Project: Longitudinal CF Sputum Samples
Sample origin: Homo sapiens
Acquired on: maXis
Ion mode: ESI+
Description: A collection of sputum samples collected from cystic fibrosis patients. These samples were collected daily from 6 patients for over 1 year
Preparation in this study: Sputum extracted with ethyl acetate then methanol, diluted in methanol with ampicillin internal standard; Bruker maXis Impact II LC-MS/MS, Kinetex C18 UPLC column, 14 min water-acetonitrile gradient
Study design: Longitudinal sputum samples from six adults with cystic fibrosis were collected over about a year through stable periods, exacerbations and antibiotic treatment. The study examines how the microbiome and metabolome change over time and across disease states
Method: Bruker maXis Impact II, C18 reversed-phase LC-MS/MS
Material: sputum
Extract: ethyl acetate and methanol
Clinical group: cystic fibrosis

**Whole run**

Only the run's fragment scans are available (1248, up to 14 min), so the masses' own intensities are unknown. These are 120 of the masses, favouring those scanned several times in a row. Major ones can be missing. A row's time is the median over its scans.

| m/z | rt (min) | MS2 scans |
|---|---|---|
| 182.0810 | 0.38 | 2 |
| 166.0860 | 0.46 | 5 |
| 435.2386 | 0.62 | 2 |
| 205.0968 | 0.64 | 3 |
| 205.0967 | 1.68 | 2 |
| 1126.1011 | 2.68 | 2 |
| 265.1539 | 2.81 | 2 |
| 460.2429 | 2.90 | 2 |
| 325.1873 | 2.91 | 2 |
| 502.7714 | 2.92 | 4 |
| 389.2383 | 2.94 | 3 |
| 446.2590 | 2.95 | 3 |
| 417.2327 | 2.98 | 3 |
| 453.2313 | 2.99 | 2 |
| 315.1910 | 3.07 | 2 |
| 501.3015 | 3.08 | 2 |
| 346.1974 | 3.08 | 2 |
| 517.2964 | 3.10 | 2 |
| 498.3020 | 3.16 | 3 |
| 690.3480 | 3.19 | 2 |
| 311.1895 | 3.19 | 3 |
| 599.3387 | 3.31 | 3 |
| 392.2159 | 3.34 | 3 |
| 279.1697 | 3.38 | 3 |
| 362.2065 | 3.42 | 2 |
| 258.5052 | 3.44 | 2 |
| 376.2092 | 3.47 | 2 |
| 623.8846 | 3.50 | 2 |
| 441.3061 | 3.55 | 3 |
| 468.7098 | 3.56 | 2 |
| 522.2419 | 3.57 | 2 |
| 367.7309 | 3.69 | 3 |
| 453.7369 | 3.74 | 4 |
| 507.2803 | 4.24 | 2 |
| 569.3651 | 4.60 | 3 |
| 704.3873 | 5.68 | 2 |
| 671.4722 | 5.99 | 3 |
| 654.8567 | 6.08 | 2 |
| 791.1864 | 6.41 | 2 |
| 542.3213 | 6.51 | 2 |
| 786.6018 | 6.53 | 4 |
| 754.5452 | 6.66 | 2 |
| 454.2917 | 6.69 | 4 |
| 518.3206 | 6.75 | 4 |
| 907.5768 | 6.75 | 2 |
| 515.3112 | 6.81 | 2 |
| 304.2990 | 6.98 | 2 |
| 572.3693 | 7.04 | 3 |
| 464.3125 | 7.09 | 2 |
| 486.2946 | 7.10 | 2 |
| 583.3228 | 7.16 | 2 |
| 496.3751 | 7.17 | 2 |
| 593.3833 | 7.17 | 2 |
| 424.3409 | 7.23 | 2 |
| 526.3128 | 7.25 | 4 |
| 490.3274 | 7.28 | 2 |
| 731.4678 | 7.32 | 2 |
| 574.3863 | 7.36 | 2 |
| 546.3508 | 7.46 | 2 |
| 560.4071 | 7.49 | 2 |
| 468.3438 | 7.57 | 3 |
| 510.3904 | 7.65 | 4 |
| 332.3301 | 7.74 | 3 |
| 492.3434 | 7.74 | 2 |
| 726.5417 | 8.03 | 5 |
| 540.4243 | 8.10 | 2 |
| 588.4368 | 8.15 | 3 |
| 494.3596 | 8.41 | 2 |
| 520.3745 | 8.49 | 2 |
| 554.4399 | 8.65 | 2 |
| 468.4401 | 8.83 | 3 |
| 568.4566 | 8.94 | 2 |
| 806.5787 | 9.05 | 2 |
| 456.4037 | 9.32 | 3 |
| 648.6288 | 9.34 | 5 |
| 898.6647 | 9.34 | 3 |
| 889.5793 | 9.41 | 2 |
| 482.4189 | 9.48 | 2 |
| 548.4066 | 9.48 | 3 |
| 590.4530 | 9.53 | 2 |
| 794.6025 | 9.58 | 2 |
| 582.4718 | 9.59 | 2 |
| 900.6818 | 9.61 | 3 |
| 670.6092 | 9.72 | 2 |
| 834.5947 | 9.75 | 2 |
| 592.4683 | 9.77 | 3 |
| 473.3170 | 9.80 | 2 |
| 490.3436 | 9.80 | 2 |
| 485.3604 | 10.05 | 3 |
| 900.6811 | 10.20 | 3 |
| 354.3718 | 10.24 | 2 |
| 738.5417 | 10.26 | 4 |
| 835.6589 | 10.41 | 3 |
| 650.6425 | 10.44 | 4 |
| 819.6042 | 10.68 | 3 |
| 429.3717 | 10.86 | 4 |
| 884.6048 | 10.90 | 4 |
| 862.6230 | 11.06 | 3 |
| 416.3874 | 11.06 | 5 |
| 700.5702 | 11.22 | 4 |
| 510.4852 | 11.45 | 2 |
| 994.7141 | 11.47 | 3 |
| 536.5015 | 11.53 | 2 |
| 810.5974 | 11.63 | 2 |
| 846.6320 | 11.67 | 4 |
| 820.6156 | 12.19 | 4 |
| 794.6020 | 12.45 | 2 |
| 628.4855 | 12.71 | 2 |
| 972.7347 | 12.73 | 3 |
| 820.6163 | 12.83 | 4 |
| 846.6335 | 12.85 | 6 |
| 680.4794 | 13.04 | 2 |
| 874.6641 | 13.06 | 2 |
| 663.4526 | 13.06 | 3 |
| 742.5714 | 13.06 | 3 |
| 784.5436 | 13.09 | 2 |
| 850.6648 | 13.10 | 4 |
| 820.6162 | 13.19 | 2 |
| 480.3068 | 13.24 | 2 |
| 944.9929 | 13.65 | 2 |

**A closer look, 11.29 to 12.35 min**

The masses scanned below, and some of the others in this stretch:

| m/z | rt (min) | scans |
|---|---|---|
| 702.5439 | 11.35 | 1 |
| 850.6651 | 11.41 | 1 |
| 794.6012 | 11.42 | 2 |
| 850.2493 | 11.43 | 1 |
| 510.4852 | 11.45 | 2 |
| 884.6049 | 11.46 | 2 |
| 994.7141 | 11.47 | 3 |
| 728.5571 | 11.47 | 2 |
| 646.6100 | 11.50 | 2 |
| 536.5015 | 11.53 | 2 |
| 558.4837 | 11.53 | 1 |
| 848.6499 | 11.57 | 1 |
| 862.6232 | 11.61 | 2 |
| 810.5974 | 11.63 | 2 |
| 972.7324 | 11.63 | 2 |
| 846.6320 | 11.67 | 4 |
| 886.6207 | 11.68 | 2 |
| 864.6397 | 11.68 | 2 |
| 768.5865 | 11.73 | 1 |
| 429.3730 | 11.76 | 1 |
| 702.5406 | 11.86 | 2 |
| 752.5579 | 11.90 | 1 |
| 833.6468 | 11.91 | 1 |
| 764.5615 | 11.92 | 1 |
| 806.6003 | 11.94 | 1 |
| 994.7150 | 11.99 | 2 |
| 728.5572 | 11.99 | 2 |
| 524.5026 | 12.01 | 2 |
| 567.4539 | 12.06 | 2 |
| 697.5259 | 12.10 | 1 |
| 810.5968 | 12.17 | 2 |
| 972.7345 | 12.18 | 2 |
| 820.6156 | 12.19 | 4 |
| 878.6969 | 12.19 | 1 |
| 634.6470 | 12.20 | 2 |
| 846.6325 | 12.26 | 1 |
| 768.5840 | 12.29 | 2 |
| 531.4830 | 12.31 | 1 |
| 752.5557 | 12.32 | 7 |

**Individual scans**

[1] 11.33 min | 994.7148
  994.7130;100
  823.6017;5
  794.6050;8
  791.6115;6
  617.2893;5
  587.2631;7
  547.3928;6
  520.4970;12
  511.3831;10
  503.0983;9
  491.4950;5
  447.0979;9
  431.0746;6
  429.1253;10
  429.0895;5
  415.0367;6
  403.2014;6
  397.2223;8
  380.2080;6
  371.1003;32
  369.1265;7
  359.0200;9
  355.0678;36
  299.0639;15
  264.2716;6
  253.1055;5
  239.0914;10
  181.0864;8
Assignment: Composition C54H101NNaO13+; not identified further. This ion alone may not settle the call.

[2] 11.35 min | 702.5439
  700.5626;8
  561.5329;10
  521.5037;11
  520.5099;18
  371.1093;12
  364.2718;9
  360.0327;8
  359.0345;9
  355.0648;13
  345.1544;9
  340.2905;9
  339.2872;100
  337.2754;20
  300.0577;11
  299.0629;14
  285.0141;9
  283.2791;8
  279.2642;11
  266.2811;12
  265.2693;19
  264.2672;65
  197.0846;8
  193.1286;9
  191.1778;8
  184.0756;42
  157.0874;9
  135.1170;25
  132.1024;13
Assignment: Composition C39H77NO7P+; not identified further. A better scan would help confirm this.

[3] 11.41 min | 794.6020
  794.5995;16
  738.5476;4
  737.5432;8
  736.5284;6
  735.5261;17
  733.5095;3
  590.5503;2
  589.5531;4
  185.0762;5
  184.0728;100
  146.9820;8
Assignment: Likely the lipid PC O-38:5 (C46H84NO7P, [M+H]+). A better scan would help confirm this.
Fragment ions:
- 184.0728: C5H15NO4P+
- 589.5531: C39H73O3+
- 794.5995: precursor

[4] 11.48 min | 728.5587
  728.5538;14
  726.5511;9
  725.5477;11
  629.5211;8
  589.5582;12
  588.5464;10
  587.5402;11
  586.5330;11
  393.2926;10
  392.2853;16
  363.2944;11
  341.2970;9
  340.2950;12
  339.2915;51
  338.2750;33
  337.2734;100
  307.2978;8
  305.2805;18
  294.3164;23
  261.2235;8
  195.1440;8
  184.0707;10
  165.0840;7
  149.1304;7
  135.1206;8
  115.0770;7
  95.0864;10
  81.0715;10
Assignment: Composition C41H79NO7P+; not identified further.
Fragment ions:
- 95.0864: C7H11+
- 294.3164: C20H40N+
- 337.2734: C21H37O3+
- 339.2915: C24H37N+•
- 586.5330: C35H73NO3P+
- 587.5402: C39H71O3+
- 588.5464: C35H75NO3P+

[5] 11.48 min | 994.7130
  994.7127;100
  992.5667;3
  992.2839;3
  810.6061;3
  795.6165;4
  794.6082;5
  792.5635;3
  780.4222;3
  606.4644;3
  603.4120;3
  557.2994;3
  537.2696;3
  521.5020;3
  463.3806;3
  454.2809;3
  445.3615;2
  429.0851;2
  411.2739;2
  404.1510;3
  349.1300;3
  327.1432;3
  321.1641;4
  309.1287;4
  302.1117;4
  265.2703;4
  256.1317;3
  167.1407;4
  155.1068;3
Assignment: [M+Na]+ of Hex2Cer 42:2;O2, C54H101NO13. This ion alone may not settle the call.
Fragment ions:
- 155.1068: C9H15O2+
- 167.1407: C9H20NaO+
- 256.1317: C16H18NO2+
- 321.1641: C25H21+
- 327.1432: C16H23O7+
- 349.1300: C21H19NO4+•
- 404.1510: C15H27NNaO10+
- 411.2739: C23H39O6+
- 454.2809: C24H40NO7+
- 463.3806: C32H49NO+•
- 603.4120: C32H59O10+
- 794.6082: C44H85NNaO9+
- 795.6165: C43H87O12+
- 994.7127: precursor

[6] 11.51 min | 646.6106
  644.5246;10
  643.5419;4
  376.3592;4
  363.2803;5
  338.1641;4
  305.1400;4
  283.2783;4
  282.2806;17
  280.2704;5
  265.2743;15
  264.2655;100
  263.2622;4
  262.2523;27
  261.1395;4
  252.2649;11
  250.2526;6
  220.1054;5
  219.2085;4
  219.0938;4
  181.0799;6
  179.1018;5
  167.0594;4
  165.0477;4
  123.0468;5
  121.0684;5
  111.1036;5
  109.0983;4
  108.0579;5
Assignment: Best ion formula, uncertain: C42H80NO3+. Some main peaks are unassigned, so the spectrum may be mixed.

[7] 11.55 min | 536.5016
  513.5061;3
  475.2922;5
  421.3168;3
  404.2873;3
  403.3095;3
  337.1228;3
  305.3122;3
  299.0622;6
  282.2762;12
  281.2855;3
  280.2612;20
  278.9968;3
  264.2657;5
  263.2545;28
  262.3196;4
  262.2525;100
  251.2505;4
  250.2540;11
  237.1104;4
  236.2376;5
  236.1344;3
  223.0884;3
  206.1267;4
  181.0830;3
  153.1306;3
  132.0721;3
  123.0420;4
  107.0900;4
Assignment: A weak lead: Cer 34:2;O2, C34H65NO3, [M+H]+. A better scan would help confirm this.
Fragment ions:
- 236.2376: C16H30N+
- 262.2525: C18H32N+

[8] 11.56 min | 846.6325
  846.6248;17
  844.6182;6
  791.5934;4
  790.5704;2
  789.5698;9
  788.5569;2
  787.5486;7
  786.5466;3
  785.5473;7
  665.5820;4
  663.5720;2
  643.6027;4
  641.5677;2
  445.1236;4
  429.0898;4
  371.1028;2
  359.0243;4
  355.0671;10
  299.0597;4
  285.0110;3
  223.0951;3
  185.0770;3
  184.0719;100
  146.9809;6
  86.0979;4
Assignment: Best ion formula, uncertain: C50H89NO7P+. A better scan would help confirm this.
Fragment ions:
- 791.5934: C47H84O7P+ (C3H5N lost)

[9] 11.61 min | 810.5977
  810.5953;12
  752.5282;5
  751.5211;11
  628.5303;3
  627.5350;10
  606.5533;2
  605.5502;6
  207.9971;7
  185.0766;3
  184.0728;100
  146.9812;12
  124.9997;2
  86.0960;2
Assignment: Composition C44H86NNaO8P+; not identified further. Likely class: Glycerophospholipids.
Fragment ions:
- 146.9812: C2H5NaO4P+
- 207.9971: C3H8NNaO6P+
- 605.5502: C39H73O4+
- 627.5350: C41H71O4+
- 751.5211: C41H77NaO8P+ (C3H9N lost)
- 810.5953: precursor

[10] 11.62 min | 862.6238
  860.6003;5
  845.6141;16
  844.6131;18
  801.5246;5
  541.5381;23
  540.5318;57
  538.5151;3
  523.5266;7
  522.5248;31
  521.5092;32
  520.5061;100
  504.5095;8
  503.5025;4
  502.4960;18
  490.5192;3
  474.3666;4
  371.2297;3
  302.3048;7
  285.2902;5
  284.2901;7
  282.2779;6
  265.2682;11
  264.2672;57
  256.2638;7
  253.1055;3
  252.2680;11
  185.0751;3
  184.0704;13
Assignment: A weak lead: Hex2Cer 34:1;O2, C46H87NO13, [M+H]+.
Fragment ions:
- 252.2680: C17H34N+
- 256.2638: C16H34NO+
- 264.2672: C18H34N+
- 282.2779: C18H36NO+
- 302.3048: C18H40NO2+
- 502.4960: C34H64NO+
- 520.5061: C34H66NO2+
- 522.5248: C34H68NO2+
- 844.6131: C46H86NO12+ (H2O lost)

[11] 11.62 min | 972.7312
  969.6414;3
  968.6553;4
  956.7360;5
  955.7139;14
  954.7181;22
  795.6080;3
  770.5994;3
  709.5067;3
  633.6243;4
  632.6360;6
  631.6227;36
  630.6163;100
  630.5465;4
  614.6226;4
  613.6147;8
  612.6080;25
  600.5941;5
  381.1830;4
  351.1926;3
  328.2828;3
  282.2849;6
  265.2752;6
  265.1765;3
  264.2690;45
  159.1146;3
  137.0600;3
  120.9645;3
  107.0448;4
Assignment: Ion C54H102NO13+, likely [M+H]+ of C54H101NO13; structure open.
Fragment ions:
- 264.2690: C18H34N+
- 381.1830: C27H25O2+
- 600.5941: C37H78NO4+
- 612.6080: C42H78NO+
- 630.5465: C40H72NO4+
- 630.6163: C42H80NO2+
- 632.6360: C42H82NO2+

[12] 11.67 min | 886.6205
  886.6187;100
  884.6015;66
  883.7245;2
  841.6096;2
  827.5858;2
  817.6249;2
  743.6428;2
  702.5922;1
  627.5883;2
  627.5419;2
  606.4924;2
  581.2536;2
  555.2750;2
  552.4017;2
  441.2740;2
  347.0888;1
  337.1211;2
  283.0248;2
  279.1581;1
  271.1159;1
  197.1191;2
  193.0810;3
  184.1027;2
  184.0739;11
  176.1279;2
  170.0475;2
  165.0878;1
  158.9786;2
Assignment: Composition C46H89NNaO13+; not identified further. This ion alone may not settle the call.

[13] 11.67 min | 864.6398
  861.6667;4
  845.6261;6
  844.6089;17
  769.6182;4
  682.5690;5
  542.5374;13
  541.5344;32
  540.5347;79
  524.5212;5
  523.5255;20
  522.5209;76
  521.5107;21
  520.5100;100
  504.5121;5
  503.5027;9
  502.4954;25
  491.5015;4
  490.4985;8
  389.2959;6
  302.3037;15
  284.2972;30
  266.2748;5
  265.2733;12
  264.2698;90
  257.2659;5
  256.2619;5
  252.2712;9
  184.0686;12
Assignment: Composition C46H90NO13+; not identified further. A better scan would help confirm this.

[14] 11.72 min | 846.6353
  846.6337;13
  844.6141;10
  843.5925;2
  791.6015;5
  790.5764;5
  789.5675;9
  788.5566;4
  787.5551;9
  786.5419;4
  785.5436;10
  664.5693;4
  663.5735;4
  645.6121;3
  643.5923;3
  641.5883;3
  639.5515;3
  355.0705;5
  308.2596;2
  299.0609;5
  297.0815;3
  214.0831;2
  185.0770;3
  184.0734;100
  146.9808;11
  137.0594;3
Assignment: Best ion formula, uncertain: C48H90NNaO7P+. This ion alone may not settle the call.
Fragment ions:
- 146.9808: C2H5NaO4P+
- 663.5735: C45H75O3+
- 846.6337: precursor

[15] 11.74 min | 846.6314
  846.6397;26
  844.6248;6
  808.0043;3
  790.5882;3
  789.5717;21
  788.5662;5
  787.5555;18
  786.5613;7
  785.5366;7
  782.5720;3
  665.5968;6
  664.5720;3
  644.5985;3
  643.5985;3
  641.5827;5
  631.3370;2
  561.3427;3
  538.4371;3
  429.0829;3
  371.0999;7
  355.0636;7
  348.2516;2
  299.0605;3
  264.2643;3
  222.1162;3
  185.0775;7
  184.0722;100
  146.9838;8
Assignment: Best ion formula, uncertain: C48H90NNaO7P+. This ion alone may not settle the call.
Fragment ions:
- 146.9838: C4H4O4P+
- 641.5827: C41H78NaO3+
- 846.6397: precursor

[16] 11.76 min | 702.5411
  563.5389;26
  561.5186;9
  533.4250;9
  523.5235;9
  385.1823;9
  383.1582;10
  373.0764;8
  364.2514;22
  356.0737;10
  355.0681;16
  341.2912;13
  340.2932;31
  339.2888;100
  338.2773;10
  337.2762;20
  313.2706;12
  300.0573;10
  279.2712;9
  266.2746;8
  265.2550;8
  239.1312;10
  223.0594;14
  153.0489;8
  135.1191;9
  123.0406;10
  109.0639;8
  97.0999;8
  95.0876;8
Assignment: Composition C39H77NO7P+; not identified further. Likely class: Glycerophospholipids.
Fragment ions:
- 109.0639: C7H9O+
- 337.2762: C24H35N+•
- 339.2888: C21H39O3+
- 523.5235: C38H67+
- 563.5389: C37H71O3+

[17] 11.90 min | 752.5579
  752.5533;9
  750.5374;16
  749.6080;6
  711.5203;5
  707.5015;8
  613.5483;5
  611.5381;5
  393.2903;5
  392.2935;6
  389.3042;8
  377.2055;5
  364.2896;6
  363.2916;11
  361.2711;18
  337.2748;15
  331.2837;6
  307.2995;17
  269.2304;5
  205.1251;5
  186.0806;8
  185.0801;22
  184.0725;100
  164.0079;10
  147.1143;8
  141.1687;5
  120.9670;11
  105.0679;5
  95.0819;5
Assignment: Best ion formula, uncertain: C43H79NO7P+.
Fragment ions:
- 184.0725: C5H15NO4P+
- 185.0801: C9H13O4+
- 307.2995: C21H39O+
- 331.2837: C19H39O4+
- 337.2748: C21H37O3+
- 363.2916: C26H37N+•
- 389.3042: C25H41O3+
- 611.5381: C41H71O3+
- 707.5015: C41H72O7P+ (C2H7N lost)
- 752.5533: precursor

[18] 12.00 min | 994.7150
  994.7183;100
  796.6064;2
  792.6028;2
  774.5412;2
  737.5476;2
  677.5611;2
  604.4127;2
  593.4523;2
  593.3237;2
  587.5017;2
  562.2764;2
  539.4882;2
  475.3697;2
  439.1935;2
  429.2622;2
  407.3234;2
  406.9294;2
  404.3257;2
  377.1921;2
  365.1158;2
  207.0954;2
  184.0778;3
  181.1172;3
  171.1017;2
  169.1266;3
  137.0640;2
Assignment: Composition C54H101NNaO13+; not identified further. This ion alone may not settle the call.

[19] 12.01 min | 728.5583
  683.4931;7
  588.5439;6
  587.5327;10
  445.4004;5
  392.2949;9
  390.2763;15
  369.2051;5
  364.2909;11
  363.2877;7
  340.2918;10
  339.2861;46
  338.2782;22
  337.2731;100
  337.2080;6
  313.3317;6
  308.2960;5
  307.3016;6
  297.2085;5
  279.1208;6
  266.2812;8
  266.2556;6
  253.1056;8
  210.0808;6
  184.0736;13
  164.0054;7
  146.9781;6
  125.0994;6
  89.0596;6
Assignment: Composition C41H79NO7P+; not identified further.
Fragment ions:
- 184.0736: C5H15NO4P+
- 337.2731: C21H37O3+
- 363.2877: C23H39O3+
- 369.2051: C23H29O4+
- 390.2763: C20H41NO4P+
- 392.2949: C27H38NO+

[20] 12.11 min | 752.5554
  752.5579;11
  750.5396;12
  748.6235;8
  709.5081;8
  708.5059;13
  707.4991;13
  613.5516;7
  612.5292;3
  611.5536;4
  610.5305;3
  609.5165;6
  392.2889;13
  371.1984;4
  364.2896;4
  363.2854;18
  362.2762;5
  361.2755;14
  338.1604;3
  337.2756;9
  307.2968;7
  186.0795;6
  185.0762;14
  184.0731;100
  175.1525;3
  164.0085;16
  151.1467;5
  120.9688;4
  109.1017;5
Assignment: Composition C43H79NO7P+; not identified further.
Fragment ions:
- 109.1017: C8H13+
- 184.0731: C5H15NO4P+
- 361.2755: C26H35N+•
- 707.4991: C41H72O7P+ (C2H7N lost)
- 708.5059: C41H73O7P+•
- 752.5579: precursor

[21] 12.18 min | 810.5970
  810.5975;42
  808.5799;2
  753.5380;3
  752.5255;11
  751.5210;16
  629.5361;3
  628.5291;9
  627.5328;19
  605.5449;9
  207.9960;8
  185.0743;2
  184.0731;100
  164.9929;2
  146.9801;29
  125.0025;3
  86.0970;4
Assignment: Composition C44H86NNaO8P+; not identified further.
Fragment ions:
- 86.0970: C5H12N+
- 605.5449: C37H74NaO4+
- 628.5291: C38H71NNaO4+
- 751.5210: C41H77NaO8P+ (C3H9N lost)
- 810.5975: precursor

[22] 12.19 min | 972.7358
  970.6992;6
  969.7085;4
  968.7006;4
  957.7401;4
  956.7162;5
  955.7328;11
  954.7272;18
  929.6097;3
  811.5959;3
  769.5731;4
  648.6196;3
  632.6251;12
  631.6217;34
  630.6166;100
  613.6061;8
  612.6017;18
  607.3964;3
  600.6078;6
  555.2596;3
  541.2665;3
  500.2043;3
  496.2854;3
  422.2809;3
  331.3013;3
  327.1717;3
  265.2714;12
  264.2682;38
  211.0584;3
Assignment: Ion C54H102NO13+, likely [M+H]+ of C54H101NO13; structure open.
Fragment ions:
- 264.2682: C18H34N+
- 600.6078: C41H78NO+
- 630.6166: C42H80NO2+
- 954.7272: C54H100NO12+ (H2O lost)
- 955.7328: C54H101NO12+•

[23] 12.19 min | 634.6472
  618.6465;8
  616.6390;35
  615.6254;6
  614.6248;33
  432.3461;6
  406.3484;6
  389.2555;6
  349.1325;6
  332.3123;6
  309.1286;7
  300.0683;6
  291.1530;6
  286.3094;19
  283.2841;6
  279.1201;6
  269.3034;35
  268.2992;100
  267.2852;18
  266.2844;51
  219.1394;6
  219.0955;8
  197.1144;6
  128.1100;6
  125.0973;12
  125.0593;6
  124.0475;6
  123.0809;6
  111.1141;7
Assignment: Composition C42H84NO2+; not identified further.
Fragment ions:
- 123.0809: C8H11O+
- 125.0593: C7H9O2+
- 266.2844: C18H36N+
- 268.2992: C18H38N+
- 286.3094: C18H40NO+
- 616.6390: C42H82NO+ (H2O lost)

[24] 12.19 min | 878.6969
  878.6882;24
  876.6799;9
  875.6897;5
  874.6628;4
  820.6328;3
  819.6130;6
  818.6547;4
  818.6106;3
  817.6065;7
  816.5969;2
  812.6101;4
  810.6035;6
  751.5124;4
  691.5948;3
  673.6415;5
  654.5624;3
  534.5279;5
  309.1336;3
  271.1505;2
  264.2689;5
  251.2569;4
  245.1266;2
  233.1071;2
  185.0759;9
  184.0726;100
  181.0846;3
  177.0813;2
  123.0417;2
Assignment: Level 3: PC O-44:5 | C52H96NO7P | [M+H]+.
Fragment ions:
- 184.0726: C5H15NO4P+
- 264.2689: C18H34N+

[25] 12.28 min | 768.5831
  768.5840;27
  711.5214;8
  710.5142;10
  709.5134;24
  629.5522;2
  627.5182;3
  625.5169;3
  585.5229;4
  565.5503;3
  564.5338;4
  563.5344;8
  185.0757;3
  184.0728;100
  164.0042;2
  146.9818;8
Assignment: C42H84NNaO7P+ fits the precursor's mass; [M+Na]+ of C42H84NO7P. Structure not assigned.
Fragment ions:
- 146.9818: C2H5NaO4P+
- 563.5344: C35H72NaO3+
- 709.5134: C39H75NaO7P+ (C3H9N lost)
- 768.5840: precursor

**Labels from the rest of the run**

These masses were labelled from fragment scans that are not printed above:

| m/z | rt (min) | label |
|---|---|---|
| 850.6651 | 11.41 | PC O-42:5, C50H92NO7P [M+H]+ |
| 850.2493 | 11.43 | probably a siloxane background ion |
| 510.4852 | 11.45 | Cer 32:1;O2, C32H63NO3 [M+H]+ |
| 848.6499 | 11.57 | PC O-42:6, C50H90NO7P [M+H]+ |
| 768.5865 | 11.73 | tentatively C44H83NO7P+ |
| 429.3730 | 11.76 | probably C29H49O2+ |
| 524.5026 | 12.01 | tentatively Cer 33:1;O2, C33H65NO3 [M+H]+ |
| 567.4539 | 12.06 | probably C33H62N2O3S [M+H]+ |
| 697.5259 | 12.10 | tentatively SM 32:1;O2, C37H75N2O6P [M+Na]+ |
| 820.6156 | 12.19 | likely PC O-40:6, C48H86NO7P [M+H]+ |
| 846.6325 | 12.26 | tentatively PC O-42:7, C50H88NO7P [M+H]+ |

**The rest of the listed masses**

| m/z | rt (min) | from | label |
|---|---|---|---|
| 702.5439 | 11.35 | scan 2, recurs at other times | probably C39H77NO7P+ (perhaps background, or a peak's tail) |
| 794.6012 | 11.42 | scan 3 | likely PC O-38:5, C46H84NO7P [M+H]+ |
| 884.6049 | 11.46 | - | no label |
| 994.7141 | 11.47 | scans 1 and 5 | likely Hex2Cer 42:2;O2, C54H101NO13 [M+Na]+ |
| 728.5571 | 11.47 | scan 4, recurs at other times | C41H79NO7P+ (perhaps background, or a peak's tail) |
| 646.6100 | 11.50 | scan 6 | tentatively C42H80NO3+ (the spectrum may be mixed) |
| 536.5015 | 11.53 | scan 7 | tentatively Cer 34:2;O2, C34H65NO3 [M+H]+ |
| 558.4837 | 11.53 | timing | probably [M+Na]+ of the molecule that gives 536.5015 (tentatively Cer 34:2;O2) |
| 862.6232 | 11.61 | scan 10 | tentatively Hex2Cer 34:1;O2, C46H87NO13 [M+H]+ |
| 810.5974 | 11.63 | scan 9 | C44H86NNaO8P+ |
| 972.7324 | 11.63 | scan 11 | probably C54H101NO13 [M+H]+ |
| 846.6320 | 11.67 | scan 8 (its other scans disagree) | tentatively C50H89NO7P+ |
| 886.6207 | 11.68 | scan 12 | probably C46H89NNaO13+ |
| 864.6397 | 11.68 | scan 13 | probably C46H90NO13+ |
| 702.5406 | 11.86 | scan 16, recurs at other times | C39H77NO7P+ (perhaps background, or a peak's tail) |
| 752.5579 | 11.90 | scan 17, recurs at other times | tentatively C43H79NO7P+ (perhaps background, or a peak's tail) |
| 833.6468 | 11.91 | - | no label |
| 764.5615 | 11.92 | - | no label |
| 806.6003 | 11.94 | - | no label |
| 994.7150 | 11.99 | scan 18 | probably C54H101NNaO13+ |
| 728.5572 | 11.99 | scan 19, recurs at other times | C41H79NO7P+ (perhaps background, or a peak's tail) |
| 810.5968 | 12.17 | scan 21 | C44H86NNaO8P+ |
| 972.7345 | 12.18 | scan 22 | probably C54H101NO13 [M+H]+ |
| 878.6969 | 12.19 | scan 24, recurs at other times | PC O-44:5, C52H96NO7P [M+H]+ (perhaps background, or a peak's tail) |
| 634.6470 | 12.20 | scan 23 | C42H84NO2+ |
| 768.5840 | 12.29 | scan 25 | probably C42H84NO7P [M+Na]+ |
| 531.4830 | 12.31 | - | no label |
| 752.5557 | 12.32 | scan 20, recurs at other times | C43H79NO7P+ (perhaps background, or a peak's tail) |

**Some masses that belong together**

- At 11.53 min, 2 masses probably come from one molecule, tentatively Cer 34:2;O2 (C34H65NO3): 536.5015 [M+H]+ and 558.4837 [M+Na]+.